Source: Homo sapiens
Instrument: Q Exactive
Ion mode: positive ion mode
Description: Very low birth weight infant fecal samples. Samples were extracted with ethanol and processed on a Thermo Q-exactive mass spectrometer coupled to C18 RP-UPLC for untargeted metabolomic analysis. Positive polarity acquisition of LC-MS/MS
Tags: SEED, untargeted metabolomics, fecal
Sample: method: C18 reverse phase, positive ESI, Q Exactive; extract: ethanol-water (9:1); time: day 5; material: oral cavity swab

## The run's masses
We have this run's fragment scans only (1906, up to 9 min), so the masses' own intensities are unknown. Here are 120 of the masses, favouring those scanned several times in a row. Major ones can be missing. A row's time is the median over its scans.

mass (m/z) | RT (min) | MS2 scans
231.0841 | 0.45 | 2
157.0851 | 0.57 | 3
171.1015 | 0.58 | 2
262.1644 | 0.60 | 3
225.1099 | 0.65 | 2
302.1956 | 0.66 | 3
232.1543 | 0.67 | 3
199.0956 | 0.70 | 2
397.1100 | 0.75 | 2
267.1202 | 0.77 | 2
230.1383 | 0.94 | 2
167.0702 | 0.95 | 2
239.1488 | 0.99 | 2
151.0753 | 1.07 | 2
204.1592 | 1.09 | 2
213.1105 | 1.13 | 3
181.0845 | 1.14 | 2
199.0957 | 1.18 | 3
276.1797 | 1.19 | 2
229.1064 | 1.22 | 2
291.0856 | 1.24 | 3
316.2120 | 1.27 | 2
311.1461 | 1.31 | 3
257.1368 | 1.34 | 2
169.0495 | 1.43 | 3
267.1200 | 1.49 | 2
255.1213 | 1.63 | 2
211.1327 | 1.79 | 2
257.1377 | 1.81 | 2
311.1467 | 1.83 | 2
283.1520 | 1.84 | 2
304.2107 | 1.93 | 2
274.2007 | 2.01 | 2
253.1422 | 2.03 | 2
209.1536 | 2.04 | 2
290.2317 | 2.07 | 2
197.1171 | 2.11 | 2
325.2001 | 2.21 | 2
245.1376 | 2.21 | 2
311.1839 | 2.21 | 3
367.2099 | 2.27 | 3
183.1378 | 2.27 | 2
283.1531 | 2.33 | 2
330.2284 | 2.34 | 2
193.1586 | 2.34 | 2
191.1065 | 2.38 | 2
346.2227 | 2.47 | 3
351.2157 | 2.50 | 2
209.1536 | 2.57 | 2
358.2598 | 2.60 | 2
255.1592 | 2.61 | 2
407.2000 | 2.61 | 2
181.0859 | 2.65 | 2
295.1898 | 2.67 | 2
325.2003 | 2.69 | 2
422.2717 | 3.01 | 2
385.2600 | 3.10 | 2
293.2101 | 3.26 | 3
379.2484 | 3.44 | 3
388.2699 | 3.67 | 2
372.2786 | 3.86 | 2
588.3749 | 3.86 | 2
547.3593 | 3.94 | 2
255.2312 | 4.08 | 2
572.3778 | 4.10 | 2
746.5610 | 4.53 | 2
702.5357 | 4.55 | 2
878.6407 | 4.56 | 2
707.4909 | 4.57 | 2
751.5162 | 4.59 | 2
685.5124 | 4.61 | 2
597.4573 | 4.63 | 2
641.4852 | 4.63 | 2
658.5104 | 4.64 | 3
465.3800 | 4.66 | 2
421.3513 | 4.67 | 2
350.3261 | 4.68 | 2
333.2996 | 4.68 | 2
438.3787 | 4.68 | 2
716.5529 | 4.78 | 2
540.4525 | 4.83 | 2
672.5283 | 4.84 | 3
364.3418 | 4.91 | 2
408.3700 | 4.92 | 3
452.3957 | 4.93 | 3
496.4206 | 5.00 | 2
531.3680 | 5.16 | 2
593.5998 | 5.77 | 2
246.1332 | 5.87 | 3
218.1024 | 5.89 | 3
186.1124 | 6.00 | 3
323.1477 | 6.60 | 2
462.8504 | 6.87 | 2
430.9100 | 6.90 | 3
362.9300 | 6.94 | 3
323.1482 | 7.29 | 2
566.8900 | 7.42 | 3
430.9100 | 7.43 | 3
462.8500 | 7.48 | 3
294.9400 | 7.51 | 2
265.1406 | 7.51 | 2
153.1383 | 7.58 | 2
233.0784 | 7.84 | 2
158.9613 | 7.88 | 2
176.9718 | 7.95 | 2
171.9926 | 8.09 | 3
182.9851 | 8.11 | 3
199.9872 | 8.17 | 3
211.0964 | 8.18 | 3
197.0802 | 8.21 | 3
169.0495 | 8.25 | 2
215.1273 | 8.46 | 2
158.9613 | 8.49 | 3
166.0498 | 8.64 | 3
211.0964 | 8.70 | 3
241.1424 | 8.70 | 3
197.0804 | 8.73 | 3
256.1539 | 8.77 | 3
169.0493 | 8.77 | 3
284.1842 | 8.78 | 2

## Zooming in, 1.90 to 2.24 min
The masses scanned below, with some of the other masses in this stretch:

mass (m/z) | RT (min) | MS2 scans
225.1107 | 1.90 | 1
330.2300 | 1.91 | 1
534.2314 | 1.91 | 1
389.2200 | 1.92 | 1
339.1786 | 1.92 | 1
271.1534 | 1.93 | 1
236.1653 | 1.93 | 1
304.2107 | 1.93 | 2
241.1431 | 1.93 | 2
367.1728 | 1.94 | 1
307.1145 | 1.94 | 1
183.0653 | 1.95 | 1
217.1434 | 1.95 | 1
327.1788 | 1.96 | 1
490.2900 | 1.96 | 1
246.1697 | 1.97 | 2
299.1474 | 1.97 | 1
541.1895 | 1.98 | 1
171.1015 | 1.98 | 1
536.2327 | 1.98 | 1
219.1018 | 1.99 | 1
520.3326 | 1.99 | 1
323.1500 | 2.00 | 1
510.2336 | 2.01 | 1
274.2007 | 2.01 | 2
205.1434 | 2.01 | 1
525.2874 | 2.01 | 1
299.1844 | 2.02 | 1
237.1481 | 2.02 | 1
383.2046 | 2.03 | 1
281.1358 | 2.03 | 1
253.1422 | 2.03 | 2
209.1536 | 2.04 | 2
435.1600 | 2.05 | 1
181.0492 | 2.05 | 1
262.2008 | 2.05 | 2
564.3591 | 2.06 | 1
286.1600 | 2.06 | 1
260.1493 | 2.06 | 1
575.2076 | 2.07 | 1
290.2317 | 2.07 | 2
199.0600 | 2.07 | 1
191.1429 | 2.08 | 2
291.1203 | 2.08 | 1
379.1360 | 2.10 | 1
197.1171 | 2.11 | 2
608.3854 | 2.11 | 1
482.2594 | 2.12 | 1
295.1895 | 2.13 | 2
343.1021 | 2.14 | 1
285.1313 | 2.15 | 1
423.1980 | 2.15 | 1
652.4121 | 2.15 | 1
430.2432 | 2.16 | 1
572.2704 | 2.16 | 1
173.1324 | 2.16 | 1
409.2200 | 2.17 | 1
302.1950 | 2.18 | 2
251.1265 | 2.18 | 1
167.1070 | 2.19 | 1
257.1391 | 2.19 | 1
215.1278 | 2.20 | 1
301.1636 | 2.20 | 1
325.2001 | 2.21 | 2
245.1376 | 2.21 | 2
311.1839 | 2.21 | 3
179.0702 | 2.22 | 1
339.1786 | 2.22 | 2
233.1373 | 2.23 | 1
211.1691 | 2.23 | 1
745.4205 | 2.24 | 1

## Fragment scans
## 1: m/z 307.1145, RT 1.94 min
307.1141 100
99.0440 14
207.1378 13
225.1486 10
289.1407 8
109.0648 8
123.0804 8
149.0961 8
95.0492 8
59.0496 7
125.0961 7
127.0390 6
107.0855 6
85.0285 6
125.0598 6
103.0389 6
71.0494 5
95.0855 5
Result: Composition C14H20NaO6+; not identified further. Another ion of the same compound would help confirm this. (p = 0.91).
Peak assignments:
- 59.0496 C3H7O+
- 71.0494 C4H7O+
- 85.0285 C4H5O2+
- 95.0492 C6H7O+
- 95.0855 C7H11+
- 99.0440 C5H7O2+
- 103.0389 C4H7O3+
- 107.0855 C8H11+
- 109.0648 C7H9O+
- 125.0598 C7H9O2+
- 127.0390 C6H7O3+
- 149.0961 C10H13O+
- 307.1141 precursor

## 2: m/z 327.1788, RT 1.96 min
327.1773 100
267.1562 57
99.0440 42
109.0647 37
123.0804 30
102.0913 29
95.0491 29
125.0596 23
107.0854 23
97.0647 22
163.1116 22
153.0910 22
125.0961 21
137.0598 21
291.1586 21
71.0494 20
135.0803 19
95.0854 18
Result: Losses from the precursor: 2 H2O to 291.1586. Fragments with one fitting formula: 107.0854 C8H11+, 95.0854 C7H11+, 71.0494 C4H7O+. No confident formula. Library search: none.

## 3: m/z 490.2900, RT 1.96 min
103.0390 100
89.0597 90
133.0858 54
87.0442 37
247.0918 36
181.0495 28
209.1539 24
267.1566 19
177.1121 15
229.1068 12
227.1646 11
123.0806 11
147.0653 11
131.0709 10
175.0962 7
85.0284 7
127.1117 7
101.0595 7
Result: Fragments with one fitting formula: 131.0709 C6H11O3+, 103.0390 C4H7O3+, 89.0597 C4H9O2+, 87.0442 C4H7O2+, 85.0284 C4H5O2+. Commonly read as 89.0597 (polyethylene glycol unit), though other structures fit. Ranked ion formulas (unconfirmed): C26H40N3O6+ 0.13. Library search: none.

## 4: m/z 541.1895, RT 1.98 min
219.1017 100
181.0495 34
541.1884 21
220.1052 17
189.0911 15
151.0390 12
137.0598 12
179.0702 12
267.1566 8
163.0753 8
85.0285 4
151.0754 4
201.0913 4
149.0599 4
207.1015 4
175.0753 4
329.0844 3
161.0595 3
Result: C23H34NaO13+; most likely C23H34O13 as [M+Na]+. No structure assigned. (p = 0.96).
Peak assignments:
- 85.0285 C4H5O2+
- 137.0598 C8H9O2+
- 151.0390 C8H7O3+
- 151.0754 C9H11O2+
- 163.0753 C10H11O2+
- 179.0702 C10H11O3+
- 181.0495 C9H9O4+
- 189.0911 C12H13O2+
- 201.0913 C13H13O2+
- 219.1017 C13H15O3+
- 267.1566 C13H24NaO4+
- 541.1884 precursor

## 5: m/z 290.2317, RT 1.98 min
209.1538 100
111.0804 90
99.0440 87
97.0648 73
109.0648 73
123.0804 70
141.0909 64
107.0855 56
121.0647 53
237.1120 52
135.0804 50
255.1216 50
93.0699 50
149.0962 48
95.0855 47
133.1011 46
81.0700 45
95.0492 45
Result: Tentative composition C15H32NO4+. (p = 0.81).
Peak assignments:
- 81.0700 C6H9+
- 93.0699 C7H9+
- 95.0492 C6H7O+
- 95.0855 C7H11+
- 97.0648 C6H9O+
- 99.0440 C5H7O2+
- 107.0855 C8H11+
- 109.0648 C7H9O+
- 111.0804 C7H11O+
- 121.0647 C8H9O+
- 133.1011 C10H13+
- 141.0909 C8H13O2+
- 149.0962 C10H13O+
- 209.1538 C13H21O2+

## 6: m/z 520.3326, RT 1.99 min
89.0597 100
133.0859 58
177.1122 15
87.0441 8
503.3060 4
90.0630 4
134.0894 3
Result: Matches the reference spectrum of undecaethylene glycol. Formula C22H46O12, ion [M+NH4]+, structure OCCOCCOCCOCCOCCOCCOCCOCCOCCOCCOCCO. Compound class: Organic oxygen compounds / Organooxygen compounds.
Peak assignments:
- 87.0441 C4H7O2+
- 89.0597 C4H9O2+
- 133.0859 C6H13O3+
- 177.1122 C8H17O4+
- 503.3060 C22H47O12+ (loss of NH3)

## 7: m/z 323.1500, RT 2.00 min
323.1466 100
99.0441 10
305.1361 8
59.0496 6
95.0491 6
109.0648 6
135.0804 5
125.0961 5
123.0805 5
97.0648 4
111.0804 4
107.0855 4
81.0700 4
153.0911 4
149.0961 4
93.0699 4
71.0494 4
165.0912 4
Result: Fragments with one fitting formula: 107.0855 C8H11+, 93.0699 C7H9+, 81.0700 C6H9+, 71.0494 C4H7O+, 59.0496 C3H7O+. No confident formula. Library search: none.

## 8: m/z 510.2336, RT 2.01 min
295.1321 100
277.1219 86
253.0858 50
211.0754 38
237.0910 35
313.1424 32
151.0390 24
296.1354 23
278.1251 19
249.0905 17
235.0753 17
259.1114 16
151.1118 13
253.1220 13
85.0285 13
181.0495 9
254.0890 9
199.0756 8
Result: C25H36NO10+; most likely C25H32O10 as [M+NH4]+. No structure assigned. (p = 1.00).
Peak assignments:
- 85.0285 C4H5O2+
- 151.0390 C8H7O3+
- 151.1118 C10H15O+
- 181.0495 C9H9O4+
- 199.0756 C13H11O2+
- 211.0754 C14H11O2+
- 235.0753 C16H11O2+
- 237.0910 C16H13O2+
- 249.0905 C17H13O2+
- 253.0858 C16H13O3+
- 253.1220 C17H17O2+
- 259.1114 C19H15O+
- 277.1219 C19H17O2+
- 313.1424 C19H21O4+

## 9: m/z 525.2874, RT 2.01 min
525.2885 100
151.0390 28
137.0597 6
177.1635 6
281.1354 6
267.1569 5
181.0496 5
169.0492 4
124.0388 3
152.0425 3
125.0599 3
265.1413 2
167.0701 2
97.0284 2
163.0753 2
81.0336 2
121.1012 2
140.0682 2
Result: Elutes with scan 6, and the two masses fit one molecule, C22H46O12, as [M+NH4]+ there and [M+Na]+ here. Going by this scan only: Tentative composition C24H45O12+. This scan alone may not settle the call. (p = 0.73).
Peak assignments:
- 81.0336 C5H5O+
- 97.0284 C5H5O2+
- 125.0599 C7H9O2+
- 137.0597 C8H9O2+
- 151.0390 C8H7O3+
- 163.0753 C10H11O2+
- 167.0701 C9H11O3+
- 169.0492 C8H9O4+
- 177.1635 C13H21+
- 181.0496 C9H9O4+
- 525.2885 precursor

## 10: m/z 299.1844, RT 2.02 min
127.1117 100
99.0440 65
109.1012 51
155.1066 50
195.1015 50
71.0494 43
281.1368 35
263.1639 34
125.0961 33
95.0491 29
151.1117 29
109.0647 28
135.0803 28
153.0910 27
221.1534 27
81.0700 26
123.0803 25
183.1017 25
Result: Composition C16H27O5+; not identified further. Another ion of the same compound would help confirm this. (p = 0.92).
Peak assignments:
- 71.0494 C4H7O+
- 81.0700 C6H9+
- 95.0491 C6H7O+
- 99.0440 C5H7O2+
- 109.0647 C7H9O+
- 109.1012 C8H13+
- 127.1117 C8H15O+
- 151.1117 C10H15O+
- 153.0910 C9H13O2+
- 155.1066 C9H15O2+
- 183.1017 C10H15O3+
- 195.1015 C11H15O3+
- 221.1534 C14H21O2+ (loss of C2H6O3)
- 263.1639 C16H23O3+ (loss of 2 H2O)

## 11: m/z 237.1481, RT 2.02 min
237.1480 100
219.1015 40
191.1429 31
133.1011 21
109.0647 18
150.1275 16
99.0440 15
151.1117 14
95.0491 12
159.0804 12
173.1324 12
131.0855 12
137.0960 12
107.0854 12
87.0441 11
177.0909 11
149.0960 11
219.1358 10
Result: Composition C14H21O3+; not identified further. (p = 0.99).
Peak assignments:
- 87.0441 C4H7O2+
- 95.0491 C6H7O+
- 99.0440 C5H7O2+
- 107.0854 C8H11+
- 109.0647 C7H9O+
- 131.0855 C10H11+
- 133.1011 C10H13+
- 137.0960 C9H13O+
- 149.0960 C10H13O+ (loss of C4H8O2)
- 151.1117 C10H15O+ (loss of C4H6O2)
- 159.0804 C11H11O+
- 173.1324 C13H17+ (loss of CH2O2 + H2O)
- 177.0909 C11H13O2+ (loss of C3H8O)
- 191.1429 C13H19O+ (loss of CH2O2)
- 237.1480 precursor

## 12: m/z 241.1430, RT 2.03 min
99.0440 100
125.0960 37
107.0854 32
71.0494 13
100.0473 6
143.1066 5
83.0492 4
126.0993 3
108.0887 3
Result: C13H21O4+; most likely C13H20O4 as [M+H]+. No structure assigned. (p = 0.85).
Peak assignments:
- 71.0494 C4H7O+
- 99.0440 C5H7O2+
- 107.0854 C8H11+
- 143.1066 C8H15O2+ (loss of C5H6O2)
Structure candidates for C13H20O4 [M+H]+, most likely first:
- 6,6-dimethylundecane-2,5,7,10-tetrone, CC(=O)CCC(=O)C(C)(C)C(=O)CCC(C)=O (in silico) (13%)
- tridecane-2,5,9,12-tetrone, CC(=O)CCC(=O)CCCC(=O)CCC(C)=O (8%)
- CC12CCC3(OO1)C(C)(C)CCC(=O)C3(C)O2 (3%)
- something else (76%)

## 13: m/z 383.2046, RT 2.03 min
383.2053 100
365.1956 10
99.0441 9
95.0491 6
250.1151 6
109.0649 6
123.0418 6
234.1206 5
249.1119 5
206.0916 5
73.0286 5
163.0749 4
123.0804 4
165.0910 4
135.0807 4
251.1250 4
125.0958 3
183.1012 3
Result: C18H32NaO7+; most likely C18H32O7 as [M+Na]+. No structure assigned. This scan alone may not settle the call. (p = 0.71).
Peak assignments:
- 73.0286 C3H5O2+
- 95.0491 C6H7O+
- 99.0441 C5H7O2+
- 109.0649 C7H9O+
- 123.0418 C5H8NaO2+
- 163.0749 C10H11O2+
- 165.0910 C10H13O2+
- 183.1012 C10H15O3+
- 251.1250 C12H20NaO4+
- 365.1956 C18H30NaO6+ (loss of H2O)
- 383.2053 precursor

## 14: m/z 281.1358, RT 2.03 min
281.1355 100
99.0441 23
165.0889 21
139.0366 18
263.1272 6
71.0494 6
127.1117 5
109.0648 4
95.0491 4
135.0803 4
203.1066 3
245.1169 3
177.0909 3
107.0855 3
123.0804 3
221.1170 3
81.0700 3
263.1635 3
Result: C13H22NaO5+; most likely C13H22O5 as [M+Na]+. No structure assigned. (p = 0.81).
Peak assignments:
- 71.0494 C4H7O+
- 81.0700 C6H9+
- 95.0491 C6H7O+
- 99.0441 C5H7O2+
- 107.0855 C8H11+
- 109.0648 C7H9O+
- 127.1117 C8H15O+
- 139.0366 C5H8NaO3+
- 165.0889 C8H14NaO2+
- 177.0909 C11H13O2+
- 203.1066 C13H15O2+
- 221.1170 C13H17O3+
- 281.1355 precursor

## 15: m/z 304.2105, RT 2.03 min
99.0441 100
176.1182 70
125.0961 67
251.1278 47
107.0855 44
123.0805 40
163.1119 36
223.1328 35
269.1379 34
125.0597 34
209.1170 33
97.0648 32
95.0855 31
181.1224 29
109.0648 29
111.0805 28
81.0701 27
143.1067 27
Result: Tentative composition C15H30NO5+. Another ion of the same compound would help confirm this. (p = 0.68).
Peak assignments:
- 81.0701 C6H9+
- 95.0855 C7H11+
- 97.0648 C6H9O+
- 99.0441 C5H7O2+
- 107.0855 C8H11+
- 109.0648 C7H9O+
- 111.0805 C7H11O+
- 125.0597 C7H9O2+
- 143.1067 C8H15O2+
- 163.1119 C11H15O+
- 209.1170 C12H17O3+
- 223.1328 C13H19O3+

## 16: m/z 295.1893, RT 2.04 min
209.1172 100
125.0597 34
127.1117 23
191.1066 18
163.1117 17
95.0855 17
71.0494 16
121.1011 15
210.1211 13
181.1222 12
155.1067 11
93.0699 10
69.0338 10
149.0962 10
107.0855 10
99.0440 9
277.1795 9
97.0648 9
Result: C17H27O4+; most likely C17H26O4 as [M+H]+. No structure assigned. (p = 0.88).
Peak assignments:
- 69.0338 C4H5O+
- 71.0494 C4H7O+
- 93.0699 C7H9+
- 95.0855 C7H11+
- 97.0648 C6H9O+
- 99.0440 C5H7O2+
- 107.0855 C8H11+
- 125.0597 C7H9O2+
- 127.1117 C8H15O+
- 149.0962 C10H13O+
- 155.1067 C9H15O2+
- 163.1117 C11H15O+
- 181.1222 C11H17O2+
- 191.1066 C12H15O2+
- 209.1172 C12H17O3+ (loss of C5H10O)
- 277.1795 C17H25O3+ (loss of H2O)

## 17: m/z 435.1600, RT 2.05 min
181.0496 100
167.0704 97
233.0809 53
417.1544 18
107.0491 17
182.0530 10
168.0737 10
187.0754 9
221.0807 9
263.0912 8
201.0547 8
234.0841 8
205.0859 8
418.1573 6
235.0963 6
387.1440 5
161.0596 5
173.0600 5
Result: Ranked ion formulas (unconfirmed): C17H27N2O11+ 0.28. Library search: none.

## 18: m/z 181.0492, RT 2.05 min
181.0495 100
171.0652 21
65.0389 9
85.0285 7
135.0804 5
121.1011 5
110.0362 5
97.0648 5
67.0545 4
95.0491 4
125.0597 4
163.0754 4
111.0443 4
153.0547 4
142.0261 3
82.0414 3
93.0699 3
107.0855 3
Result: Composition C9H9O4+; not identified further. May be an in-source fragment. (p = 1.00).
Peak assignments:
- 65.0389 C5H5+
- 67.0545 C5H7+
- 85.0285 C4H5O2+ (loss of C5H4O2)
- 93.0699 C7H9+ (loss of C2O4)
- 95.0491 C6H7O+ (loss of C3H2O3)
- 97.0648 C6H9O+ (loss of C3O3)
- 110.0362 C6H6O2+•
- 111.0443 C6H7O2+ (loss of C3H2O2)
- 125.0597 C7H9O2+ (loss of C2O2)
- 142.0261 C6H6O4+•
- 153.0547 C8H9O3+ (loss of CO)
- 181.0495 precursor

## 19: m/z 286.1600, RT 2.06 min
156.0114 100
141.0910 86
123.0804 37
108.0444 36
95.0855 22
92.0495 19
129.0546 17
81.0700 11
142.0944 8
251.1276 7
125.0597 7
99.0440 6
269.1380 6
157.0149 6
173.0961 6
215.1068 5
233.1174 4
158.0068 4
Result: Fragments with one fitting formula: 95.0855 C7H11+, 92.0495 C6H6N+, 81.0700 C6H9+. No confident formula. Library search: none.

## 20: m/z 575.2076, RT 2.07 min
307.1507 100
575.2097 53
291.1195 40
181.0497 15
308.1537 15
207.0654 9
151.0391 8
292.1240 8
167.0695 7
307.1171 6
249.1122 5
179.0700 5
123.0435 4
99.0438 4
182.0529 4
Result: Tentatively Lyoniside, COc1cc(C2c3c(cc(OC)c(O)c3OC)CC(CO)C2COC2OCC(O)C(O)C2O)cc(OC)c1O or a related isomer (C27H36O12, [M+Na]+). (p = 0.57).
Peak assignments:
- 123.0435 C7H7O2+
- 151.0391 C8H7O3+
- 167.0695 C9H11O3+
- 179.0700 C10H11O3+
- 181.0497 C9H9O4+
- 207.0654 C11H11O4+
- 249.1122 C14H17O4+
- 291.1195 C14H20NaO5+
- 307.1171 C16H19O6+
- 307.1507 C15H24NaO5+
- 575.2097 precursor
Structure candidates for C27H36O12 [M+Na]+, most likely first:
- Lyoniside, COc1cc(C2c3c(cc(OC)c(O)c3OC)CC(CO)C2COC2OCC(O)C(O)C2O)cc(OC)c1O (18%)
- COc1cc(C2c3c(cc(OC)c(OC4OCC(O)C(O)C4O)c3OC)CC(CO)C2CO)cc(OC)c1O (5%)
- something else (77%)

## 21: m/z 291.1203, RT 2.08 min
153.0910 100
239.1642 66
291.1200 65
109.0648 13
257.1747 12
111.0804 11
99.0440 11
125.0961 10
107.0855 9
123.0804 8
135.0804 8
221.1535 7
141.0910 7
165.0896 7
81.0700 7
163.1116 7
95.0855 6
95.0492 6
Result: Tentative composition C14H20NaO5+. May be an in-source fragment. (p = 0.82).
Peak assignments:
- 81.0700 C6H9+
- 95.0492 C6H7O+
- 95.0855 C7H11+
- 99.0440 C5H7O2+
- 107.0855 C8H11+
- 109.0648 C7H9O+
- 111.0804 C7H11O+
- 141.0910 C8H13O2+
- 153.0910 C9H13O2+
- 163.1116 C11H15O+
- 165.0896 C8H14NaO2+
- 291.1200 precursor

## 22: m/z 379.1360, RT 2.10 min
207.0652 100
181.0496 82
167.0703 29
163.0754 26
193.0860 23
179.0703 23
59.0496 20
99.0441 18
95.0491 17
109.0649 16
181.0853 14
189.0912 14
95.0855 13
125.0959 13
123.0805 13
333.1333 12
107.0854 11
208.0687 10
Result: Tentative composition C19H23O8+. (p = 0.69).
Peak assignments:
- 59.0496 C3H7O+
- 95.0491 C6H7O+
- 95.0855 C7H11+
- 99.0441 C5H7O2+
- 107.0854 C8H11+
- 109.0649 C7H9O+
- 163.0754 C10H11O2+
- 167.0703 C9H11O3+
- 179.0703 C10H11O3+
- 181.0496 C9H9O4+
- 181.0853 C10H13O3+
- 189.0912 C12H13O2+
- 193.0860 C11H13O3+
- 207.0652 C11H11O4+
- 333.1333 C18H21O6+ (loss of CH2O2)

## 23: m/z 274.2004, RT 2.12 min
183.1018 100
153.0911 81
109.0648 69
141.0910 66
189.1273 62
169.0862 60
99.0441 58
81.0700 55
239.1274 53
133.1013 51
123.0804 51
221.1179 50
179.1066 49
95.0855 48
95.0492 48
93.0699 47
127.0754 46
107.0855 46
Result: Tentative composition C14H28NO4+. This scan alone may not settle the call. (p = 0.86).
Peak assignments:
- 81.0700 C6H9+
- 93.0699 C7H9+
- 95.0492 C6H7O+
- 95.0855 C7H11+
- 99.0441 C5H7O2+
- 107.0855 C8H11+
- 109.0648 C7H9O+
- 127.0754 C7H11O2+
- 133.1013 C10H13+
- 141.0910 C8H13O2+
- 179.1066 C11H15O2+
- 189.1273 C13H17O+

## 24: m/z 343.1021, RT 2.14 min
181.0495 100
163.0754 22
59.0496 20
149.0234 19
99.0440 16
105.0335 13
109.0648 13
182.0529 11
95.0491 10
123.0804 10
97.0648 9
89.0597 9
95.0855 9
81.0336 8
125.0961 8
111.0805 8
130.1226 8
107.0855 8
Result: Tentative composition C15H19O9+. (p = 0.67).
Peak assignments:
- 59.0496 C3H7O+
- 81.0336 C5H5O+
- 89.0597 C4H9O2+
- 95.0491 C6H7O+
- 95.0855 C7H11+
- 97.0648 C6H9O+
- 99.0440 C5H7O2+
- 105.0335 C7H5O+
- 107.0855 C8H11+
- 109.0648 C7H9O+
- 111.0805 C7H11O+
- 149.0234 C8H5O3+
- 163.0754 C10H11O2+
- 181.0495 C9H9O4+
Structure candidates, most likely first:
- COc1cc(C(=O)OCC2OC(O)C(O)C(O)C2O)cc(OC)c1O as [M+H-H2O]+ (44%)
- Benzoic acid + 1O, 2MeO, O-Hex, COc1cc(C(=O)OC2OC(CO)C(O)C(O)C2O)cc(OC)c1O as [M+H-H2O]+ (5%)
- COc1cc2cc(OC)c1OC1OC(COC2=O)C(O)C(O)C1O as [M+H]+ (3%)
- something else (48%)

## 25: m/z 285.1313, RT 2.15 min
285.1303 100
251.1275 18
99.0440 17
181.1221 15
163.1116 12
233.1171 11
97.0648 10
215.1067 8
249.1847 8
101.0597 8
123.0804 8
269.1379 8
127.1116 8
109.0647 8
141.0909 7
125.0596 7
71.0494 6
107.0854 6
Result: Fragments with one fitting formula: 107.0854 C8H11+, 71.0494 C4H7O+. No confident formula. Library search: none.

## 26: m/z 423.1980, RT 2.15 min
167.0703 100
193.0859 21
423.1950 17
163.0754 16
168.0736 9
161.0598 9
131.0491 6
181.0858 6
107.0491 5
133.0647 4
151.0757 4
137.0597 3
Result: [M+H]+ of C22H30O8; best candidate, uncertain: 5,5'-Dimethoxysecoisolariciresinol, COc1cc(CC(CO)C(CO)Cc2cc(OC)c(O)c(OC)c2)cc(OC)c1O. (p = 0.56). Class: Dibenzylbutane lignans.
Peak assignments:
- 107.0491 C7H7O+
- 131.0491 C9H7O+
- 133.0647 C9H9O+
- 161.0598 C10H9O2+
- 163.0754 C10H11O2+
- 167.0703 C9H11O3+
- 181.0858 C10H13O3+
- 193.0859 C11H13O3+
Structure candidates for C22H30O8 [M+H]+, most likely first:
- 5,5'-Dimethoxysecoisolariciresinol, COc1cc(CC(CO)C(CO)Cc2cc(OC)c(O)c(OC)c2)cc(OC)c1O (56%)
- COc1cc(CC(O)C(O)CC(O)CCc2cc(OC)c(O)c(OC)c2)ccc1O (4%)
- something else (40%)

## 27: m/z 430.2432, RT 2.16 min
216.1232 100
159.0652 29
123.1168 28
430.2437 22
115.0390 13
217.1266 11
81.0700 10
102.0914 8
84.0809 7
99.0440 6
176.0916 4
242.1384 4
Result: Likely COC(=O)CCC(=O)OCCN1C(C)(C)CC(OC(=O)CCC(=O)OC)CC1(C)C (C21H35NO8, [M+H]+). (p = 0.78). Class: Carboxylic acids and derivatives.
Peak assignments:
- 81.0700 C6H9+
- 84.0809 C5H10N+ tetrahydropyridinium (piperidine type)
- 99.0440 C5H7O2+
- 102.0914 C5H12NO+
- 115.0390 C5H7O3+
- 123.1168 C9H15+
- 159.0652 C7H11O4+
- 176.0916 C7H14NO4+
- 216.1232 C10H18NO4+
- 430.2437 precursor
Structure candidates for C21H35NO8 [M+H]+, most likely first:
- COC(=O)CCC(=O)OCCN1C(C)(C)CC(OC(=O)CCC(=O)OC)CC1(C)C (78%)
- something else (22%)

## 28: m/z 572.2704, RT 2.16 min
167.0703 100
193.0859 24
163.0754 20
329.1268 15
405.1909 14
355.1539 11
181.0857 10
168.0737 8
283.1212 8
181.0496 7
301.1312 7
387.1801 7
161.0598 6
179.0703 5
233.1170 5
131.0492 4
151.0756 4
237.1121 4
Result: Tentatively Ssioriside, COc1cc(CC(CO)C(COC2OCC(O)C(O)C2O)Cc2cc(OC)c(O)c(OC)c2)cc(OC)c1O or a related isomer (C27H38O12, [M+NH4]+). (p = 0.68). Class: Lignan glycosides.
Peak assignments:
- 131.0492 C9H7O+
- 151.0756 C9H11O2+
- 161.0598 C10H9O2+
- 163.0754 C10H11O2+
- 167.0703 C9H11O3+
- 179.0703 C10H11O3+
- 181.0496 C9H9O4+
- 181.0857 C10H13O3+
- 193.0859 C11H13O3+
- 233.1170 C14H17O3+
- 405.1909 C22H29O7+

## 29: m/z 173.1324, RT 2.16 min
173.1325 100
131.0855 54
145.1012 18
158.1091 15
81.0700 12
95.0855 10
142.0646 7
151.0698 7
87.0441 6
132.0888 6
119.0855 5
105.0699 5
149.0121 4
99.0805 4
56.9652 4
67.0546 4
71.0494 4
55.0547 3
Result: Composition C13H17+; not identified further. (p = 1.00).
Peak assignments:
- 55.0547 C4H7+
- 67.0546 C5H7+
- 81.0700 C6H9+ (loss of C7H8)
- 95.0855 C7H11+ (loss of C6H6)
- 105.0699 C8H9+ (loss of C5H8)
- 119.0855 C9H11+ (loss of C4H6)
- 131.0855 C10H11+ (loss of C3H6)
- 145.1012 C11H13+ (loss of C2H4)
- 158.1091 C12H14+•
- 173.1325 precursor

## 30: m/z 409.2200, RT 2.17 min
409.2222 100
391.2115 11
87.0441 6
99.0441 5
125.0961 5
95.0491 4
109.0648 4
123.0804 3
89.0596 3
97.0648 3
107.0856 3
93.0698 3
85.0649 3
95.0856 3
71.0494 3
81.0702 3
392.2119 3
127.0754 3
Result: C20H34NaO7+; most likely C20H34O7 as [M+Na]+. No structure assigned. (p = 0.90).
Peak assignments:
- 71.0494 C4H7O+
- 81.0702 C6H9+
- 85.0649 C5H9O+
- 87.0441 C4H7O2+
- 89.0596 C4H9O2+
- 93.0698 C7H9+
- 95.0491 C6H7O+
- 95.0856 C7H11+
- 97.0648 C6H9O+
- 99.0441 C5H7O2+
- 107.0856 C8H11+
- 109.0648 C7H9O+
- 127.0754 C7H11O2+
- 409.2222 precursor

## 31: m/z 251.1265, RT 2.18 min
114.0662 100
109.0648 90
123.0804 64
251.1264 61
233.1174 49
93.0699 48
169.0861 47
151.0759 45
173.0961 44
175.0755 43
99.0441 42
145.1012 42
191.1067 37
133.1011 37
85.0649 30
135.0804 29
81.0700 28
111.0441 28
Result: Composition C14H19O4+; not identified further. (p = 1.00).
Peak assignments:
- 81.0700 C6H9+
- 85.0649 C5H9O+
- 93.0699 C7H9+
- 99.0441 C5H7O2+
- 109.0648 C7H9O+
- 111.0441 C6H7O2+
- 133.1011 C10H13+
- 145.1012 C11H13+
- 151.0759 C9H11O2+
- 169.0861 C9H13O3+ (loss of C5H6O)
- 173.0961 C12H13O+ (loss of C2H6O3)
- 175.0755 C11H11O2+ (loss of C3H8O2)
- 191.1067 C12H15O2+ (loss of C2H4O2)
- 233.1174 C14H17O3+ (loss of H2O)
- 251.1264 precursor

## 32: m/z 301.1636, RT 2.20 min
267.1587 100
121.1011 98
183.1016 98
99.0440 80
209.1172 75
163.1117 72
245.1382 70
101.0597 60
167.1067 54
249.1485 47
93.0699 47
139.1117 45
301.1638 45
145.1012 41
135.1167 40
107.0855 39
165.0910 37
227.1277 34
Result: Composition C15H25O6+; not identified further. (p = 0.93).
Peak assignments:
- 93.0699 C7H9+
- 99.0440 C5H7O2+
- 101.0597 C5H9O2+
- 107.0855 C8H11+
- 135.1167 C10H15+
- 139.1117 C9H15O+
- 145.1012 C11H13+
- 163.1117 C11H15O+
- 165.0910 C10H13O2+
- 167.1067 C10H15O2+
- 183.1016 C10H15O3+
- 209.1172 C12H17O3+ (loss of C3H8O3)
- 227.1277 C12H19O4+ (loss of C3H6O2)
- 245.1382 C12H21O5+ (loss of C3H4O)
- 301.1638 precursor

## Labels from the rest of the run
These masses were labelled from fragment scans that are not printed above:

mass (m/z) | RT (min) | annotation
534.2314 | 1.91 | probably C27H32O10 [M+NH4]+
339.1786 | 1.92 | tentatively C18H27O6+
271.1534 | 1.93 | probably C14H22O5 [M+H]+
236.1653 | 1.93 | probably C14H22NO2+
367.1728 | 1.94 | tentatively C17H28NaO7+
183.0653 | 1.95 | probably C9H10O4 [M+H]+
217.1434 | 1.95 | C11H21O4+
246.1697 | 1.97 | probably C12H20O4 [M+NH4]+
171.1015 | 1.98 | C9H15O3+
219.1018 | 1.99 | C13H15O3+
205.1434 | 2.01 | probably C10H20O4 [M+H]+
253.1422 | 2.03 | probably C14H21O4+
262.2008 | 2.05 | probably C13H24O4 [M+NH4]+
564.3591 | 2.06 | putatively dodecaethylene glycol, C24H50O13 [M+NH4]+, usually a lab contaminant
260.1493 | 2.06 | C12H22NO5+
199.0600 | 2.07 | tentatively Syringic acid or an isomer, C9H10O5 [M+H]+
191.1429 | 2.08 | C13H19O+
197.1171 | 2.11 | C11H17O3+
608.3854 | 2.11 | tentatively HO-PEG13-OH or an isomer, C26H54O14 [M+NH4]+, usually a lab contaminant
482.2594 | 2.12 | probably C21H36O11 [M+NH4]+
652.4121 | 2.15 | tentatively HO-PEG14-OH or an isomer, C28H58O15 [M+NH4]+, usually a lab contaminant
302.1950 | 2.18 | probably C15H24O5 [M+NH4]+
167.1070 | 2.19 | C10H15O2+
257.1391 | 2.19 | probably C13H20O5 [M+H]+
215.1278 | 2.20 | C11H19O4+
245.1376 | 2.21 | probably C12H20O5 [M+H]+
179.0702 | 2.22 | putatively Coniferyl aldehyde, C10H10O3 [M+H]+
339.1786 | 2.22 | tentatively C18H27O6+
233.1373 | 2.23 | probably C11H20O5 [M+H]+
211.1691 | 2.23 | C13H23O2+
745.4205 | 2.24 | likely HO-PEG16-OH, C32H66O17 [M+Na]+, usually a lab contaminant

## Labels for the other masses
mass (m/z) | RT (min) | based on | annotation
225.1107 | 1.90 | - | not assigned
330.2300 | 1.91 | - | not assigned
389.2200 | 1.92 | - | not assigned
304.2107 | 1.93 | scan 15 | tentatively C15H30NO5+
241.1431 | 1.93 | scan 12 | probably C13H20O4 [M+H]+
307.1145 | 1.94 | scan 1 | probably C14H20NaO6+
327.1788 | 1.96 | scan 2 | not assigned
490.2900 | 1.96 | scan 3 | not assigned
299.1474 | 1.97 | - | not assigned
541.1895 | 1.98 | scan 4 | probably C23H34O13 [M+Na]+
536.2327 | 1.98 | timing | probably [M+NH4]+ of the molecule that gives 541.1895 (C23H34O13)
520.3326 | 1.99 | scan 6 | putatively undecaethylene glycol, C22H46O12 [M+NH4]+, usually a lab contaminant
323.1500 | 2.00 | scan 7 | not assigned
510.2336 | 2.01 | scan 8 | probably C25H32O10 [M+NH4]+
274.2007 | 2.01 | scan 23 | tentatively C14H28NO4+
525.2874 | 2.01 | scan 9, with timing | tentatively C24H45O12+, though it may just be [M+Na]+ of the molecule that gives 520.3326 (putatively undecaethylene glycol), usually a lab contaminant
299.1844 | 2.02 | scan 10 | probably C16H27O5+
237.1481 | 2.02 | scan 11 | C14H21O3+
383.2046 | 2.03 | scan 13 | probably C18H32O7 [M+Na]+
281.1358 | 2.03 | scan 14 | probably C13H22O5 [M+Na]+
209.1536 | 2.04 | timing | probably [M+H-2H2O]+ of the molecule that gives 262.2008 (C13H24O4)
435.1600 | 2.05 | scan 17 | not assigned
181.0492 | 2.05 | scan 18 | C9H9O4+
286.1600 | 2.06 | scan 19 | not assigned
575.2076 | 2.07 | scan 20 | tentatively Lyoniside or an isomer, C27H36O12 [M+Na]+
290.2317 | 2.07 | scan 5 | tentatively C15H32NO4+
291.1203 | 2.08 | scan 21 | tentatively C14H20NaO5+
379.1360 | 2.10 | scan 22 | tentatively C19H23O8+
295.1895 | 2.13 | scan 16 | probably C17H26O4 [M+H]+
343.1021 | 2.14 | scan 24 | tentatively C15H19O9+
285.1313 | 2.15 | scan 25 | not assigned
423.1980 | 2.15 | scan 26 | tentatively 5,5'-Dimethoxysecoisolariciresinol, C22H30O8 [M+H]+
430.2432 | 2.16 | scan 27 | likely COC(=O)CCC(=O)OCCN1C(C)(C)CC(OC(=O)CCC(=O)OC)CC1(C)C, C21H35NO8 [M+H]+, usually a lab contaminant
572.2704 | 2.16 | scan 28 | tentatively Ssioriside or an isomer, C27H38O12 [M+NH4]+
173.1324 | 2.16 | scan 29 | C13H17+
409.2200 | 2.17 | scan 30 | probably C20H34O7 [M+Na]+
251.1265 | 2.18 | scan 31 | C14H19O4+
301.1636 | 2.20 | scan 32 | C15H25O6+
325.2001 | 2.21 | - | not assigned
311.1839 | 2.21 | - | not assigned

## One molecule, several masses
- At 1.98 min, 2 masses probably come from one molecule, C23H34O13: 541.1895 [M+Na]+ and 536.2327 [M+NH4]+.
- At 2.05 min, 2 masses probably come from one molecule, C13H24O4: 262.2008 [M+NH4]+ and 209.1536 [M+H-2H2O]+.